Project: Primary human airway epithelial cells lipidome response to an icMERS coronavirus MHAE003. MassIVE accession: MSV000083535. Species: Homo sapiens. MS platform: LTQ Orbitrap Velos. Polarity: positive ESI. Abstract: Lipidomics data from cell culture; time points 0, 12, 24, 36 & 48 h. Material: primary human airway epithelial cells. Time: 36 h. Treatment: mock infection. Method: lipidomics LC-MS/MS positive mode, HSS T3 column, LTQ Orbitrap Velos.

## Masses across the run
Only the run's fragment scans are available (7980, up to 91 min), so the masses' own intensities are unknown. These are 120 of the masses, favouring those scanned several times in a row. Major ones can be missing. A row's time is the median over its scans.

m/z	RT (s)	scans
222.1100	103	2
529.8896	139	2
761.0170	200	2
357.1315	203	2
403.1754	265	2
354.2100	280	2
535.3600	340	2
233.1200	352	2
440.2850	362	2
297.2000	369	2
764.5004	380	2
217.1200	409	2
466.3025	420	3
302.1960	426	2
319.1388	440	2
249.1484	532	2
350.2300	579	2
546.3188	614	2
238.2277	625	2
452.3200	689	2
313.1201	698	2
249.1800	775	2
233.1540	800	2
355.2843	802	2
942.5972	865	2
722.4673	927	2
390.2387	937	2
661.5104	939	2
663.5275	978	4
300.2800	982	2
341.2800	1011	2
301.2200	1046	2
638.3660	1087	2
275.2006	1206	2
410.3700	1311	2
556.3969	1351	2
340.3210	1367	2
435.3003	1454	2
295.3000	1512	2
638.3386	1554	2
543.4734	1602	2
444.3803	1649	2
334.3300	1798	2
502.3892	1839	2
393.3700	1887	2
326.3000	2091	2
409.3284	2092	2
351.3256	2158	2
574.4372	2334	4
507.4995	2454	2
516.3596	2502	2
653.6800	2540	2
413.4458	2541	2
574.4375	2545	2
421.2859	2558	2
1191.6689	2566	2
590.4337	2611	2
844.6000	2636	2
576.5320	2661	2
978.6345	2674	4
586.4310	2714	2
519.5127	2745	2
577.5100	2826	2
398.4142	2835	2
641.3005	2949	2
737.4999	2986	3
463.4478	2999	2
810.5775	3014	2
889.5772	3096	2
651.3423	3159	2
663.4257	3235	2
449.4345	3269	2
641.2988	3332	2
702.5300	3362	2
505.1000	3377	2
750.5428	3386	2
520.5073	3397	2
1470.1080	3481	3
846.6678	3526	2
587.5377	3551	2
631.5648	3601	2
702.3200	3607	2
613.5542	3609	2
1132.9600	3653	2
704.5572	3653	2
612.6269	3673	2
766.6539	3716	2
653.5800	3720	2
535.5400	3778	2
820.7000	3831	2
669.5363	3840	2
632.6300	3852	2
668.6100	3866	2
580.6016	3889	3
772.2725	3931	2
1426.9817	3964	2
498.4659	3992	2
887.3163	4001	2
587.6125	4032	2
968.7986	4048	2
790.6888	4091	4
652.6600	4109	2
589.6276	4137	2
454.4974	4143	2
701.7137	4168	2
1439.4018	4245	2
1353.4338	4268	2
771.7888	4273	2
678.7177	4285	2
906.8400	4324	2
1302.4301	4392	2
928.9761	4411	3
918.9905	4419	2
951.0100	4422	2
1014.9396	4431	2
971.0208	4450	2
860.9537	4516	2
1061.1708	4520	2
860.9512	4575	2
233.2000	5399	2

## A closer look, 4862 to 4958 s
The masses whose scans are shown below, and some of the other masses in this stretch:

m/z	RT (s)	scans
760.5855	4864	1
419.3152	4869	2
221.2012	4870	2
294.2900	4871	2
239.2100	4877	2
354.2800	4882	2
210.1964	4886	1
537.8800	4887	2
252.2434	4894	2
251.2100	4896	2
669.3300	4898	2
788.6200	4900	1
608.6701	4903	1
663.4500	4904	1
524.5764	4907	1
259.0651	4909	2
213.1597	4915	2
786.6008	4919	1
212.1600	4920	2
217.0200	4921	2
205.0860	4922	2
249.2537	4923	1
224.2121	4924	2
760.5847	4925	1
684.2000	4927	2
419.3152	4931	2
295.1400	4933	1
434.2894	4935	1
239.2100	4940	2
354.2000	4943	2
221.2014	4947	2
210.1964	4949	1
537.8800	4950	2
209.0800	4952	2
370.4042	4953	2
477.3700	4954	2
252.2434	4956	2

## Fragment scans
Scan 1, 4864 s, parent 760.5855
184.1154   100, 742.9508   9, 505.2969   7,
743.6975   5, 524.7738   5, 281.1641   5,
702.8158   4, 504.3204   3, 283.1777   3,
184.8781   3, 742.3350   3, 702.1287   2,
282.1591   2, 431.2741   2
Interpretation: Tentative composition C42H83NO8P+. This scan alone may not settle the call. Much of the strong signal is not assigned to this ion.

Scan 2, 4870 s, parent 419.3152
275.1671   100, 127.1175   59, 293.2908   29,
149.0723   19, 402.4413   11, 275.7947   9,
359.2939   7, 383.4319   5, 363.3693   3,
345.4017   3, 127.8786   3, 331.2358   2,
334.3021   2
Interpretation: Tentative composition C26H43O4+. This scan alone may not settle the call. Much of the strong signal is not assigned to this ion.

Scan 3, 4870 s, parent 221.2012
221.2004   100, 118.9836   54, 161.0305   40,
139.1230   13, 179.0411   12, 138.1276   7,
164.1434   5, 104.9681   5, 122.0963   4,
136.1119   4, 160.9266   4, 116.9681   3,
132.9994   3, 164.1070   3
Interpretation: Tentative composition C14H25N2+. This ion alone may not settle the call.

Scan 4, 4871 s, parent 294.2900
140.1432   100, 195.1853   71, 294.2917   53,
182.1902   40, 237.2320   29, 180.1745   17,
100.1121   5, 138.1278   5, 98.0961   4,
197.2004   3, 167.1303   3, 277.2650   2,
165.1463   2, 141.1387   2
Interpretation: Likely formula C18H35N3 ([M+H]+, ion C18H36N3+).
Peaks:
  m/z 294.2917 C18H36N3+ precursor
  m/z 237.2320 C15H29N2+ (loss of C3H7N)
  m/z 195.1853 C12H23N2+ (loss of C6H13N)
  m/z 182.1902 C12H24N+ (loss of C6H12N2)
  m/z 180.1745 C12H22N+ (loss of C6H14N2)
  m/z 140.1432 C9H18N+ (loss of C9H18N2)
  m/z 138.1278 C9H16N+ (loss of C9H20N2)
  m/z 100.1121 C6H14N+ (loss of C12H22N2)

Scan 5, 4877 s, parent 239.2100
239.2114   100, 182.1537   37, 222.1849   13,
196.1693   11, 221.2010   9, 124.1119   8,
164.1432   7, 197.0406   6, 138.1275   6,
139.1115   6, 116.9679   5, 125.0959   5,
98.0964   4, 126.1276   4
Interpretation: Likely formula C14H26N2O ([M+H]+, ion C14H27N2O+).
Peaks:
  m/z 239.2114 C14H27N2O+ precursor
  m/z 222.1849 C14H24NO+ (loss of NH3)
  m/z 221.2010 C14H25N2+ (loss of H2O)
  m/z 196.1693 C12H22NO+ (loss of C2H5N)
  m/z 182.1537 C11H20NO+ (loss of C3H7N)
  m/z 164.1432 C11H18N+ (loss of C3H9NO)
  m/z 139.1115 C9H15O+ (loss of C5H12N2)
  m/z 138.1275 C9H16N+ (loss of C5H11NO)
  m/z 126.1276 C8H16N+ (loss of C6H11NO)
  m/z 125.0959 C8H13O+ (loss of C6H14N2)
  m/z 124.1119 C8H14N+ (loss of C6H13NO)
  m/z 98.0964 C6H12N+ (loss of C8H15NO)

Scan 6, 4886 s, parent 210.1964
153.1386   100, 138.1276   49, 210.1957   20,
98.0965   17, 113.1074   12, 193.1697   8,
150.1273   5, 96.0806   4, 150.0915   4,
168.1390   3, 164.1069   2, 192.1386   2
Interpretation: Likely formula C12H23N3 ([M+H]+, ion C12H24N3+).
Peaks:
  m/z 210.1957 C12H24N3+ precursor
  m/z 193.1697 C12H21N2+ (loss of NH3)
  m/z 153.1386 C9H17N2+ (loss of C3H7N)
  m/z 150.1273 C10H16N+ (loss of C2H8N2)
  m/z 138.1276 C9H16N+ (loss of C3H8N2)
  m/z 113.1074 C6H13N2+ (loss of C6H11N)
  m/z 98.0965 C6H12N+ (loss of C6H12N2)
  m/z 96.0806 C6H10N+ (loss of C6H14N2)

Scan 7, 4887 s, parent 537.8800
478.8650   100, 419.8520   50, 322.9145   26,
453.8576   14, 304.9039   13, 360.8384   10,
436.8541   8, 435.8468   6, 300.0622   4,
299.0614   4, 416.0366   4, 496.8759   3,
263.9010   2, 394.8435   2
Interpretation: Reads as inorganic or metal-containing ion.

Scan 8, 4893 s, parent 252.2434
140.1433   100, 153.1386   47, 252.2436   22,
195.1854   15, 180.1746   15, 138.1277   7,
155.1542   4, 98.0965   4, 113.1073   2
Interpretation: Likely formula C15H29N3 ([M+H]+, ion C15H30N3+).
Peaks:
  m/z 252.2436 C15H30N3+ precursor
  m/z 195.1854 C12H23N2+ (loss of C3H7N)
  m/z 180.1746 C12H22N+ (loss of C3H8N2)
  m/z 155.1542 C9H19N2+ (loss of C6H11N)
  m/z 153.1386 C9H17N2+ (loss of C6H13N)
  m/z 140.1433 C9H18N+ (loss of C6H12N2)
  m/z 138.1277 C9H16N+ (loss of C6H14N2)

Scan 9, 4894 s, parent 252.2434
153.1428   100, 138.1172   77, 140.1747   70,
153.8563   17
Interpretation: The ion is C15H30N3+. This scan alone may not settle the call. Much of the strong signal is not assigned to this ion.

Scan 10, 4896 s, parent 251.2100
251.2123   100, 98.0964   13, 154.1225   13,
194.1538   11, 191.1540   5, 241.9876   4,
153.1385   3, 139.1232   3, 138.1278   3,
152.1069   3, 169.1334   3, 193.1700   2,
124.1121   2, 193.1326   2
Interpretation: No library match. Candidate ion formulas, none certain: C15H27N2O+ 0.84. If right, neutral C15H26N2O, [M+H]+. Under C15H27N2O+: peaks explained: 194.1538 C12H20NO+, 193.1700 C12H21N2+, 193.1326 C11H17N2O+, 191.1540 C12H19N2+, 169.1334 C9H17N2O+, 154.1225 C9H16NO+, 153.1385 C9H17N2+, 152.1069 C9H14NO+, 139.1232 C8H15N2+, 138.1278 C9H16N+, 124.1121 C8H14N+, 98.0964 C6H12N+.

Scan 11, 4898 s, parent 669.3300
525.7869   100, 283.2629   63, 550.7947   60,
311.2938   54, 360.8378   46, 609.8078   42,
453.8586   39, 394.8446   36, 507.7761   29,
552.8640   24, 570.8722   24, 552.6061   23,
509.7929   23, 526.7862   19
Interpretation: Tentative composition C34H55O9P2+. This spectrum alone may not be enough to confirm it. Much of the strong signal is not assigned to this ion.

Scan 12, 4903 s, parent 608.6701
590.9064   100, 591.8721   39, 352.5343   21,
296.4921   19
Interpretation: Reads as inorganic or metal-containing ion. This scan alone may not settle the call.

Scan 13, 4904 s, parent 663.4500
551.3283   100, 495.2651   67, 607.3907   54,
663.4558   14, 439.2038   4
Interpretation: [M+H]+ of C42H63O4P, probably Tris(2,4-di-tert-butylphenyl)phosphate, CC(C)(C)c1ccc(OP(=O)(Oc2ccc(C(C)(C)C)cc2C(C)(C)C)Oc2ccc(C(C)(C)C)cc2C(C)(C)C)c(C(C)(C)C)c1. Likely class: Organic phosphoric acids and derivatives.
Peaks:
  m/z 663.4558 C42H64O4P+ precursor
  m/z 607.3907 C38H56O4P+ (loss of C4H8)
  m/z 551.3283 C34H48O4P+ (loss of C8H16)
  m/z 495.2651 C30H40O4P+ (loss of C12H24)
Chance of each structure for C42H63O4P [M+H]+:
  Tris(2,4-di-tert-butylphenyl)phosphate, CC(C)(C)c1ccc(OP(=O)(Oc2ccc(C(C)(C)C)cc2C(C)(C)C)Oc2ccc(C(C)(C)C)cc2C(C)(C)C)c(C(C)(C)C)c1, p=0.80
  tris(3,5-ditert-butylphenyl) phosphate, CC(C)(C)c1cc(OP(=O)(Oc2cc(C(C)(C)C)cc(C(C)(C)C)c2)Oc2cc(C(C)(C)C)cc(C(C)(C)C)c2)cc(C(C)(C)C)c1, p=0.04
  other, p=0.16

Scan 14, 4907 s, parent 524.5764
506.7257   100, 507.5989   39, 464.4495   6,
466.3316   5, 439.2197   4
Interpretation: Tentative composition C35H74NO+.

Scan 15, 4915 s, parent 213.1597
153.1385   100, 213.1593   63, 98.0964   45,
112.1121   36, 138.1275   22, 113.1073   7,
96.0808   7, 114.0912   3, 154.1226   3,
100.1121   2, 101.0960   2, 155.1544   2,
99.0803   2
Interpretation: Likely formula C11H20N2O2 ([M+H]+, ion C11H21N2O2+).
Peaks:
  m/z 213.1593 C11H21N2O2+ precursor
  m/z 153.1385 C9H17N2+ (loss of C2H4O2)
  m/z 138.1275 C9H16N+ (loss of C2H5NO2)
  m/z 113.1073 C6H13N2+ (loss of C5H8O2)
  m/z 112.1121 C7H14N+ (loss of C4H7NO2)
  m/z 98.0964 C6H12N+ (loss of C5H9NO2)
  m/z 96.0808 C6H10N+ (loss of C5H11NO2)

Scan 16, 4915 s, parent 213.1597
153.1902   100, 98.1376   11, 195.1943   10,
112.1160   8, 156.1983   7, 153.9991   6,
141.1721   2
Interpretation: The ion is C11H21N2O2+. This scan alone may not settle the call. Much of the strong signal is not assigned to this ion.

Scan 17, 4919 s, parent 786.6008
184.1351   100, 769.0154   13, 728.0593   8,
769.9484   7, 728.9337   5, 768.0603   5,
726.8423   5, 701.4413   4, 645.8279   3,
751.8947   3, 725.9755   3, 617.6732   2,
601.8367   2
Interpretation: Tentative composition C44H85NO8P+. Much of the strong signal is not assigned to this ion.

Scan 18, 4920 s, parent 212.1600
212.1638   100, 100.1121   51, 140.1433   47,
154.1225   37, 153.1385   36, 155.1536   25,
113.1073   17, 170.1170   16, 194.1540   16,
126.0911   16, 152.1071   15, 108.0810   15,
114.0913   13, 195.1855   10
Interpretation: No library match. No confident formula.

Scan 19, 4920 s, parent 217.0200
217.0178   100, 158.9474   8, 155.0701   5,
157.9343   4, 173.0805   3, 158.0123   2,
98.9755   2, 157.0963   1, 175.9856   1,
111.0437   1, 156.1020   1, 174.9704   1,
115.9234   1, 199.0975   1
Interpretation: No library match. No confident formula.

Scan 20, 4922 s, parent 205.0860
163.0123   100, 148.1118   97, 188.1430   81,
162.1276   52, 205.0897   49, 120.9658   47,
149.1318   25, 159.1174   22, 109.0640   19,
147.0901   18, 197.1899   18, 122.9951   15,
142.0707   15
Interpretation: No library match. No confident formula.

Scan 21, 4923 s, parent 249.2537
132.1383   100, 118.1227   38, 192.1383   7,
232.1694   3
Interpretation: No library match. No confident formula. Fragments with one fitting formula: 132.1383 C7H18NO+, 118.1227 C6H16NO+.

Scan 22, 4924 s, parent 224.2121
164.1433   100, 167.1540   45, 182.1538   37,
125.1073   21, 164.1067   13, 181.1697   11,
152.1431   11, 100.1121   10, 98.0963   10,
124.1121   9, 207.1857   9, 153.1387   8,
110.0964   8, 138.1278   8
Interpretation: Likely formula C13H25N3 ([M+H]+, ion C13H26N3+).
Peaks:
  m/z 207.1857 C13H23N2+ (loss of NH3)
  m/z 181.1697 C11H21N2+ (loss of C2H5N)
  m/z 167.1540 C10H19N2+ (loss of C3H7N)
  m/z 164.1433 C11H18N+ (loss of C2H8N2)
  m/z 153.1387 C9H17N2+ (loss of C4H9N)
  m/z 152.1431 C10H18N+ (loss of C3H8N2)
  m/z 138.1278 C9H16N+ (loss of C4H10N2)
  m/z 125.1073 C7H13N2+ (loss of C6H13N)
  m/z 124.1121 C8H14N+ (loss of C5H12N2)
  m/z 110.0964 C7H12N+ (loss of C6H14N2)
  m/z 100.1121 C6H14N+ (loss of C7H12N2)
  m/z 98.0963 C6H12N+ (loss of C7H14N2)
Chance of each structure for C13H25N3 [M+H]+:
  CC(C)C1N2CC3(C)CN1CC(C)(C2)C3N, p=0.11
  other, p=0.89

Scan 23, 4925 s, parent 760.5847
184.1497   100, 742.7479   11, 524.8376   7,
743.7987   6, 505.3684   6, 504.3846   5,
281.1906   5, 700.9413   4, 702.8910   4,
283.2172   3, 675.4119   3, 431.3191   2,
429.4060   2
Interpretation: Tentative composition C42H83NO8P+. This scan alone may not settle the call. Much of the strong signal is not assigned to this ion.

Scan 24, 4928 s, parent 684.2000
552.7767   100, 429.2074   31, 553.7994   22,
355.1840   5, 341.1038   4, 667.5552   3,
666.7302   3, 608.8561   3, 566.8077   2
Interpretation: Reads as siloxane background ion. This scan alone may not settle the call.

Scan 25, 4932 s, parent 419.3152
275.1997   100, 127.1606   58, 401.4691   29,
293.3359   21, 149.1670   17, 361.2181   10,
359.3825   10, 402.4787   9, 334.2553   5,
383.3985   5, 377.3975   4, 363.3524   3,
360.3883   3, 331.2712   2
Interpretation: Tentative composition C26H43O4+. Much of the strong signal is not assigned to this ion.

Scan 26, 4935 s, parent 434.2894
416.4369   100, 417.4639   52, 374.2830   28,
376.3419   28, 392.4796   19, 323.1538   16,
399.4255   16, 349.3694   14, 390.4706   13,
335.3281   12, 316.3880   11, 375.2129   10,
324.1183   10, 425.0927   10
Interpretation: Tentative composition C25H40NO5+. Much of the strong signal is not assigned to this ion.

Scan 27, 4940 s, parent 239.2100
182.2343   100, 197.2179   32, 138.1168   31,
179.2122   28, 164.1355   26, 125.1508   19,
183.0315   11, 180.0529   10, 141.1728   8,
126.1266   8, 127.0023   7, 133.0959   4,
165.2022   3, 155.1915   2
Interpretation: The ion is C14H27N2O+. This scan alone may not settle the call. Much of the strong signal is not assigned to this ion.

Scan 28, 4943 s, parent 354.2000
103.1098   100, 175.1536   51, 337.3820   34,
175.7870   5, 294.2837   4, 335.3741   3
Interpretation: [M+Na]+ of C15H29N3O5; best candidate, uncertain: Marimastat, CNC(=O)C(NC(=O)C(CC(C)C)C(O)C(=O)NO)C(C)(C)C.

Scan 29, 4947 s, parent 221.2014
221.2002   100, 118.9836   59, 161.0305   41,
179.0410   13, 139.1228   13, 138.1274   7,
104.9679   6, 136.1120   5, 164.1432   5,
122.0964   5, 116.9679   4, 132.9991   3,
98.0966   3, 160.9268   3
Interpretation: Tentative composition C14H25N2+. This ion alone may not settle the call.

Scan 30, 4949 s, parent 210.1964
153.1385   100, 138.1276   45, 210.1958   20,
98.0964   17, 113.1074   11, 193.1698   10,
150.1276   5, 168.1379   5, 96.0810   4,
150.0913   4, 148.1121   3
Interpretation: Likely formula C12H23N3 ([M+H]+, ion C12H24N3+).
Peaks:
  m/z 210.1958 C12H24N3+ precursor
  m/z 193.1698 C12H21N2+ (loss of NH3)
  m/z 153.1385 C9H17N2+ (loss of C3H7N)
  m/z 150.1276 C10H16N+ (loss of C2H8N2)
  m/z 138.1276 C9H16N+ (loss of C3H8N2)
  m/z 113.1074 C6H13N2+ (loss of C6H11N)
  m/z 98.0964 C6H12N+ (loss of C6H12N2)

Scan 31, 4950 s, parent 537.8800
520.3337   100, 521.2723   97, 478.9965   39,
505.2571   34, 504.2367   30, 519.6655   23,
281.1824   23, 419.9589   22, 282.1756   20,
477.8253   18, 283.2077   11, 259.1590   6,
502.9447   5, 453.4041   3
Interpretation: Reads as inorganic or metal-containing ion. This scan alone may not settle the call.

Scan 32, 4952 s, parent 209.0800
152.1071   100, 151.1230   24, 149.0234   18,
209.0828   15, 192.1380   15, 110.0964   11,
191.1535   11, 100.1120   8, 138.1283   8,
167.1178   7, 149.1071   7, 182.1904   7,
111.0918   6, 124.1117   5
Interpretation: Tentative composition C11H13O4+. This scan alone may not settle the call.

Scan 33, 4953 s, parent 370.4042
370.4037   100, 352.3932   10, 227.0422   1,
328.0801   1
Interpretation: The ion is C24H52NO+.
Peaks:
  m/z 370.4037 C24H52NO+ precursor
  m/z 352.3932 C24H50N+ (loss of H2O)

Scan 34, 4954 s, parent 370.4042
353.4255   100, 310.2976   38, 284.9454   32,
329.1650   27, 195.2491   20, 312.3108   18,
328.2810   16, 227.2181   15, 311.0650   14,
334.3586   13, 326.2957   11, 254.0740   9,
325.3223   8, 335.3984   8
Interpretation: The ion is C24H52NO+. This scan alone may not settle the call. Much of the strong signal is not assigned to this ion.

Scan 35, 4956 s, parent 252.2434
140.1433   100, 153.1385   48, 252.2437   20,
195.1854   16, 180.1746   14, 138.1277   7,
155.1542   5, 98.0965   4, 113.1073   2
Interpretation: Likely formula C15H29N3 ([M+H]+, ion C15H30N3+).
Peaks:
  m/z 252.2437 C15H30N3+ precursor
  m/z 195.1854 C12H23N2+ (loss of C3H7N)
  m/z 180.1746 C12H22N+ (loss of C3H8N2)
  m/z 155.1542 C9H19N2+ (loss of C6H11N)
  m/z 153.1385 C9H17N2+ (loss of C6H13N)
  m/z 140.1433 C9H18N+ (loss of C6H12N2)
  m/z 138.1277 C9H16N+ (loss of C6H14N2)
  m/z 98.0965 C6H12N+ (loss of C9H18N2)

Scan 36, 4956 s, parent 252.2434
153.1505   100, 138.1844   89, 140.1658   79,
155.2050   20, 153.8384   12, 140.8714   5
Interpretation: The ion is C15H30N3+. This scan alone may not settle the call. Much of the strong signal is not assigned to this ion.

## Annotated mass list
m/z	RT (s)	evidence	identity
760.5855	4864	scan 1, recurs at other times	tentatively C42H83NO8P+ (the spectrum may be mixed) (perhaps background, or a peak's tail)
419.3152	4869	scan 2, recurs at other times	tentatively C26H43O4+ (the spectrum may be mixed) (perhaps background, or a peak's tail)
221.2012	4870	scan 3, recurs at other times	tentatively C14H25N2+ (perhaps background, or a peak's tail)
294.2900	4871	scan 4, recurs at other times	probably C18H35N3 [M+H]+ (perhaps background, or a peak's tail)
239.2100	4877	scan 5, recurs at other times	probably C14H26N2O [M+H]+ (perhaps background, or a peak's tail)
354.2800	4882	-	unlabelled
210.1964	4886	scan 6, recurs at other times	probably C12H23N3 [M+H]+ (perhaps background, or a peak's tail)
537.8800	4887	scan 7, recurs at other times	probably an inorganic or metal-containing ion (perhaps background, or a peak's tail)
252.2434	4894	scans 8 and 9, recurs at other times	probably C15H29N3 [M+H]+ (perhaps background, or a peak's tail)
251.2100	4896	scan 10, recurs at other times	unlabelled (perhaps background, or a peak's tail)
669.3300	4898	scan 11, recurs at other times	tentatively C34H55O9P2+ (the spectrum may be mixed) (perhaps background, or a peak's tail)
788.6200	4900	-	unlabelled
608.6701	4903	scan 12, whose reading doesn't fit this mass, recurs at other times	unlabelled (perhaps background, or a peak's tail)
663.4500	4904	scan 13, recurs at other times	likely Tris(2,4-di-tert-butylphenyl)phosphate, C42H63O4P [M+H]+, usually a lab contaminant (perhaps background, or a peak's tail)
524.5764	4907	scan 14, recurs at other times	tentatively C35H74NO+ (perhaps background, or a peak's tail)
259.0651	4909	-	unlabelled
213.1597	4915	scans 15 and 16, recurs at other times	probably C11H20N2O2 [M+H]+ (perhaps background, or a peak's tail)
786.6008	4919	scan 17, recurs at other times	tentatively C44H85NO8P+ (the spectrum may be mixed) (perhaps background, or a peak's tail)
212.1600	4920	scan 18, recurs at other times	unlabelled (perhaps background, or a peak's tail)
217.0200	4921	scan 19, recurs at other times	unlabelled (perhaps background, or a peak's tail)
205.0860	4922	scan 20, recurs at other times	unlabelled (perhaps background, or a peak's tail)
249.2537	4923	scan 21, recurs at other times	unlabelled (perhaps background, or a peak's tail)
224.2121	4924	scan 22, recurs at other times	probably C13H25N3 [M+H]+ (perhaps background, or a peak's tail)
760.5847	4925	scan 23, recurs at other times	tentatively C42H83NO8P+ (the spectrum may be mixed) (perhaps background, or a peak's tail)
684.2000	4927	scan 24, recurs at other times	probably a siloxane background ion (perhaps background, or a peak's tail)
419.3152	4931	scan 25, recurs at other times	tentatively C26H43O4+ (the spectrum may be mixed) (perhaps background, or a peak's tail)
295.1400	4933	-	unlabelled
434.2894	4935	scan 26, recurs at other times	tentatively C25H40NO5+ (the spectrum may be mixed) (perhaps background, or a peak's tail)
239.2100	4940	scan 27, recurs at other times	probably C14H27N2O+ (the spectrum may be mixed) (perhaps background, or a peak's tail)
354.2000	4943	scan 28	tentatively Marimastat, C15H29N3O5 [M+Na]+
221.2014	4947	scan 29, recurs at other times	tentatively C14H25N2+ (perhaps background, or a peak's tail)
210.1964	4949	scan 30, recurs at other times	probably C12H23N3 [M+H]+ (perhaps background, or a peak's tail)
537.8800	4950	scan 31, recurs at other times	probably an inorganic or metal-containing ion (perhaps background, or a peak's tail)
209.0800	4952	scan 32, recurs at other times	tentatively C11H13O4+ (perhaps background, or a peak's tail)
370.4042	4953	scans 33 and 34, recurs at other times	C24H52NO+ (perhaps background, or a peak's tail)
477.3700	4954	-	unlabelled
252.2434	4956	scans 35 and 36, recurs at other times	probably C15H29N3 [M+H]+ (perhaps background, or a peak's tail)